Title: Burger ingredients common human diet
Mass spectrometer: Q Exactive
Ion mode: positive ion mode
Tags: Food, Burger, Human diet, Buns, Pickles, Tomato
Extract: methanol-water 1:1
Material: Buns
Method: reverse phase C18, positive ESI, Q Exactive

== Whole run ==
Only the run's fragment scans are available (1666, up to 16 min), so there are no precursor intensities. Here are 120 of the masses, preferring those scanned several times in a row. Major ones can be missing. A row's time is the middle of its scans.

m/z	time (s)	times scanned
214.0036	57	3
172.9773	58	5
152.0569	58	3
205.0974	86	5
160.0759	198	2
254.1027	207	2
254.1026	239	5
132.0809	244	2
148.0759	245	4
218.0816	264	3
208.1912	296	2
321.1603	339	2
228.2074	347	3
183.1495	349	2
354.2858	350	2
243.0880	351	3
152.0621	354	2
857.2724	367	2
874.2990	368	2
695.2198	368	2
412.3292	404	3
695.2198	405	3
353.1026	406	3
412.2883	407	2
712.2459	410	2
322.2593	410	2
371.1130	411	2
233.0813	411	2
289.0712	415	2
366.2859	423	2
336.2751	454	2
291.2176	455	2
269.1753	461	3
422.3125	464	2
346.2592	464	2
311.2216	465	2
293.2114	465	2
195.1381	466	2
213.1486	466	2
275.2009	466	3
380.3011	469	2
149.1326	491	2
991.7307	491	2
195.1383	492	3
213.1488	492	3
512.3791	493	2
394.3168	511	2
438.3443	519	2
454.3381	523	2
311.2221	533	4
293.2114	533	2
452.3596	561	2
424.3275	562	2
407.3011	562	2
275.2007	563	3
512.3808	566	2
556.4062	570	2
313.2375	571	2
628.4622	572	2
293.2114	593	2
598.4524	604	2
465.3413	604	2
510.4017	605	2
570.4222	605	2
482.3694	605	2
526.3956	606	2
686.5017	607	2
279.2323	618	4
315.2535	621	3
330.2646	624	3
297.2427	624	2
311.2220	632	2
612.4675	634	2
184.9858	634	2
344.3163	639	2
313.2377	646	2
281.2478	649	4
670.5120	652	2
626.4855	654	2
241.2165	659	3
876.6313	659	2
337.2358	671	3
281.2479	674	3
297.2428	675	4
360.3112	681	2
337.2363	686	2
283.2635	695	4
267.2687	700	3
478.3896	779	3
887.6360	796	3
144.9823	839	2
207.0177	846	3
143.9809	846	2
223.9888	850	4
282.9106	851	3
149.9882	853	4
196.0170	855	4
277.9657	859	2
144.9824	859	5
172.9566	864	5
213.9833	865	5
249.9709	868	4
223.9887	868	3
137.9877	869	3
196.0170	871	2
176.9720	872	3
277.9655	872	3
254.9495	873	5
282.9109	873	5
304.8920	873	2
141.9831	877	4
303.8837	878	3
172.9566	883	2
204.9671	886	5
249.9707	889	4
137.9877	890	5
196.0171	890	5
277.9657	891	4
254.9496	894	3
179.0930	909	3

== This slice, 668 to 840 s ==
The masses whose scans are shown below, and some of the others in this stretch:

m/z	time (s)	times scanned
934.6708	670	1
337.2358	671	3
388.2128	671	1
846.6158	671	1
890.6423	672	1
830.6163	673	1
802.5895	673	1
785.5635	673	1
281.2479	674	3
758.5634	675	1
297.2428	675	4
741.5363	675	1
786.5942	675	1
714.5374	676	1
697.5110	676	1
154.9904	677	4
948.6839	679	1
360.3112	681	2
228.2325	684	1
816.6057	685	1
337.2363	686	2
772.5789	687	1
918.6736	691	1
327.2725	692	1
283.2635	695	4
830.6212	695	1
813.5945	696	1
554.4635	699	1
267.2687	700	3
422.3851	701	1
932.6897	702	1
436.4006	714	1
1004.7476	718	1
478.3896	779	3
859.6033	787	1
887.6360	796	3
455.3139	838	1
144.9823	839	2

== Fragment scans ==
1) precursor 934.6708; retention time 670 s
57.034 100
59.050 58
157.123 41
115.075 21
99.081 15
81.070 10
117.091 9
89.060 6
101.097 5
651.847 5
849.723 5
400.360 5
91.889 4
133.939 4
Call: Fragments with one fitting formula: 157.123 C9H17O2+, 117.091 C6H13O2+, 115.075 C6H11O2+, 101.097 C6H13O+, 99.081 C6H11O+, 89.060 C4H9O2+, 81.070 C6H9+, 59.050 C3H7O+, 57.034 C3H5O+.

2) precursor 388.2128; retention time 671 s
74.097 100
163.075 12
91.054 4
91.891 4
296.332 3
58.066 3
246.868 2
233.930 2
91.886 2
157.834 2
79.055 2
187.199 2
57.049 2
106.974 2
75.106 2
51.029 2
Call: Composition C22H30NO5+; not identified further. This scan alone may not settle the call. Confidence 0.93.
Peak formulas, by exact mass:
- 91.054 C7H7+
- 163.075 C10H11O2+

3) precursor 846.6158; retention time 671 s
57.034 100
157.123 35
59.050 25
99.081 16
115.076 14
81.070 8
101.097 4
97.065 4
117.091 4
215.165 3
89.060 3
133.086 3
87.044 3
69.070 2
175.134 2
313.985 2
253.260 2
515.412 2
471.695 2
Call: Ion C42H88NO15+, likely [M+NH4]+ of C42H84O15; structure open. Confidence 0.73.
Peak formulas, by exact mass:
- 57.034 C3H5O+
- 59.050 C3H7O+
- 81.070 C6H9+
- 99.081 C6H11O+
- 115.076 C6H11O2+
- 157.123 C9H17O2+
Possible structures for C42H84O15 [M+NH4]+ (probability):
- CC(O)COC(C)COC(C)COC(C)COC(C)COC(C)COC(C)COC(C)COC(C)COC(C)COC(C)COC(C)COC(C)COCC1CO1 (in silico): 7%
- CC(CO)OCC(C)OCC(C)OCC(C)OCC(C)OCC(C)OCC(C)OCC(C)OCC(C)OCC(C)OCC(C)OCC(C)OCC(C)OCC1CO1 (in silico): 6%
- not listed: 87%

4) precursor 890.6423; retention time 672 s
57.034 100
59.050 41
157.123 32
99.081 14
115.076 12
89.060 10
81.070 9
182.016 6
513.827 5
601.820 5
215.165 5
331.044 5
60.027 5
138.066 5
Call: Fragments with one fitting formula: 157.123 C9H17O2+, 115.076 C6H11O2+, 99.081 C6H11O+, 89.060 C4H9O2+, 81.070 C6H9+, 59.050 C3H7O+, 57.034 C3H5O+.

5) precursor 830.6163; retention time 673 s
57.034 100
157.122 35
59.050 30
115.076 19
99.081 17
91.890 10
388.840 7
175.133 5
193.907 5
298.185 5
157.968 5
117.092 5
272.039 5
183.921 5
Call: Ion C42H88NO14+, likely [M+NH4]+ of C42H84O14; structure open. Confidence 0.81.
Peak formulas, by exact mass:
- 57.034 C3H5O+
- 59.050 C3H7O+
- 99.081 C6H11O+
- 115.076 C6H11O2+
- 117.092 C6H13O2+
- 157.122 C9H17O2+
- 175.133 C9H19O3+
Possible structures for C42H84O14 [M+NH4]+ (probability):
- C=CCOC(C)COC(C)COC(C)COC(C)COC(C)COC(C)COC(C)COC(C)COC(C)COC(C)COC(C)COC(C)COC(C)CO (in silico): 15%
- C=CCOCC(C)OCC(C)OCC(C)OCC(C)OCC(C)OCC(C)OCC(C)OCC(C)OCC(C)OCC(C)OCC(C)OCC(C)OCC(C)O (in silico): 6%
- not listed: 79%

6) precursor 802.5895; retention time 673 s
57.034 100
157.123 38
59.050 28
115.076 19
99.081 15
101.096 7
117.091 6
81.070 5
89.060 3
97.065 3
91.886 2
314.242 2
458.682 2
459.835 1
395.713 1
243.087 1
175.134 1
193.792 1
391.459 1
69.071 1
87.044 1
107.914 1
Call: Tentative composition C40H84NO14+. Confidence 0.67.
Peak formulas, by exact mass:
- 57.034 C3H5O+
- 59.050 C3H7O+
- 81.070 C6H9+
- 99.081 C6H11O+
- 101.096 C6H13O+
- 115.076 C6H11O2+
- 117.091 C6H13O2+
- 157.123 C9H17O2+

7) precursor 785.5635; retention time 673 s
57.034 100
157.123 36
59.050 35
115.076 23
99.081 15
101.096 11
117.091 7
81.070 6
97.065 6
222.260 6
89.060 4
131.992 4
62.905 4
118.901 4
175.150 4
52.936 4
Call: Fragments with one fitting formula: 157.123 C9H17O2+, 117.091 C6H13O2+, 115.076 C6H11O2+, 101.096 C6H13O+, 99.081 C6H11O+, 97.065 C6H9O+, 81.070 C6H9+, 59.050 C3H7O+, 57.034 C3H5O+.

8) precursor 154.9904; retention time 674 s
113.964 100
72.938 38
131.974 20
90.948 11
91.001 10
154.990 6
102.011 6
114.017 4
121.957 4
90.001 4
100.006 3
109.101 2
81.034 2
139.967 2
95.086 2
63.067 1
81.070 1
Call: Likely inorganic or metal-containing ion. Confidence 0.80.

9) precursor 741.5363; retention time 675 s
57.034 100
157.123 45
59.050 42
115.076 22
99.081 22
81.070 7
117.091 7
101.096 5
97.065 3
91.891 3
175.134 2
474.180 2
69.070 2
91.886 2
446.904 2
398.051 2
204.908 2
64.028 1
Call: Tentative composition C38H77O13+. This ion alone may not settle the call. Confidence 0.89.
Peak formulas, by exact mass:
- 57.034 C3H5O+
- 59.050 C3H7O+
- 81.070 C6H9+
- 99.081 C6H11O+
- 101.096 C6H13O+
- 115.076 C6H11O2+
- 117.091 C6H13O2+
- 157.123 C9H17O2+

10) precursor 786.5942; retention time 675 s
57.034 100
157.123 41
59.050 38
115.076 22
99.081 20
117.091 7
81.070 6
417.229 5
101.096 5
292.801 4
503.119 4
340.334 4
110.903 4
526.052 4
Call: Fragments with one fitting formula: 157.123 C9H17O2+, 117.091 C6H13O2+, 115.076 C6H11O2+, 99.081 C6H11O+, 81.070 C6H9+, 59.050 C3H7O+, 57.034 C3H5O+.

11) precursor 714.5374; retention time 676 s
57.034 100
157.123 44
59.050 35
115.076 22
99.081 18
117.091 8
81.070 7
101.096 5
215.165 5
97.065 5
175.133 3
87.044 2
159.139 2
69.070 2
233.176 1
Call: Tentative composition C36H76NO12+. Confidence 0.57.
Peak formulas, by exact mass:
- 57.034 C3H5O+
- 59.050 C3H7O+
- 81.070 C6H9+
- 97.065 C6H9O+
- 99.081 C6H11O+
- 101.096 C6H13O+
- 115.076 C6H11O2+
- 117.091 C6H13O2+
- 157.123 C9H17O2+
- 215.165 C12H23O3+
Possible structures for C36H72O12 [M+NH4]+ (probability):
- C=CCOCC(C)OCC(C)OCC(C)OCC(C)OCC(C)OCC(C)OCC(C)OCC(C)OCC(C)OCC(C)OCC(C)O (in silico): 14%
- not listed: 86%

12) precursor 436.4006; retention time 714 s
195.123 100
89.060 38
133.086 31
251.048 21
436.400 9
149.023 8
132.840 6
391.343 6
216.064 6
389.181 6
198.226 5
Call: Ion C24H54NO5+, likely [M+NH4]+ of C24H50O5; structure open. Confidence 0.93. Class: Organooxygen compounds.
Peak formulas, by exact mass:
- 195.123 C8H19O5+
- 391.343 C22H47O5+
- 436.400 C24H54NO5+ (precursor)
Possible structures for C24H50O5 [M+NH4]+ (probability):
- 2-[2-[2-(2-hexadecoxyethoxy)ethoxy]ethoxy]ethanol, CCCCCCCCCCCCCCCCOCCOCCOCCOCCO: 51%
- not listed: 49%

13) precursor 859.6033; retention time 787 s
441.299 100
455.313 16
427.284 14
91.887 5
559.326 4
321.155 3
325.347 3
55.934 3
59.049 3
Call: Tentative composition C52H84NaO8+. This scan alone may not settle the call. Confidence 0.74.
Peak formulas, by exact mass:
- 441.299 C26H42NaO4+
- 455.313 C27H44NaO4+

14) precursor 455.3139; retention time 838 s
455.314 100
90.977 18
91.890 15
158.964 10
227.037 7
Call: Composition C27H44NaO4+; not identified further. This ion alone may not settle the call.

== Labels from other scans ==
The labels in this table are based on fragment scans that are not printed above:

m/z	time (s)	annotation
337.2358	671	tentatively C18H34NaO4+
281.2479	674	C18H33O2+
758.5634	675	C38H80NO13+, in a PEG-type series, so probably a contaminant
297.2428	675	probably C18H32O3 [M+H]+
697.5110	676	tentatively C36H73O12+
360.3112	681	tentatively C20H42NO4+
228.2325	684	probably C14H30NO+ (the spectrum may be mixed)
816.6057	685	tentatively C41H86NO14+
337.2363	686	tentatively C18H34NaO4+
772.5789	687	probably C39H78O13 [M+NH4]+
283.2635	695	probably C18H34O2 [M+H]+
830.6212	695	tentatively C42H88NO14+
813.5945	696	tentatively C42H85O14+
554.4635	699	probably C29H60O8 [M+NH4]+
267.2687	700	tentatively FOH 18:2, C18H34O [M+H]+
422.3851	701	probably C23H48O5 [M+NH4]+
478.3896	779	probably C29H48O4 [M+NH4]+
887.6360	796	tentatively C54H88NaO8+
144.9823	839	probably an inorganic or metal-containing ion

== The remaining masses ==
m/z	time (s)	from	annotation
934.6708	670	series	probably an ethoxylated polymer, one of a series with steps of C2H4O
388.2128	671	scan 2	probably C22H30NO5+
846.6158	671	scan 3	probably C42H84O15 [M+NH4]+, in a PEG-type series, so probably a contaminant
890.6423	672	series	probably an ethoxylated polymer, one of a series with steps of C2H4O
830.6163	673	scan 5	probably C42H84O14 [M+NH4]+
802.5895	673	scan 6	tentatively C40H84NO14+, in a PEG-type series, so probably a contaminant
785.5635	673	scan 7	unknown
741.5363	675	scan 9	tentatively C38H77O13+
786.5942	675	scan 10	unknown
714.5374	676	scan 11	tentatively C36H76NO12+, in a PEG-type series, so probably a contaminant
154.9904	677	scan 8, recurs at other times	probably an inorganic or metal-containing ion (perhaps background, or a peak's tail)
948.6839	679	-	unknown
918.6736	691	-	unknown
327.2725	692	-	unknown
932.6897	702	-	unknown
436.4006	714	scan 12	probably C24H50O5 [M+NH4]+
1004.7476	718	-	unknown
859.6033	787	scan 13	tentatively C52H84NaO8+
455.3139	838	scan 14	probably C27H44NaO4+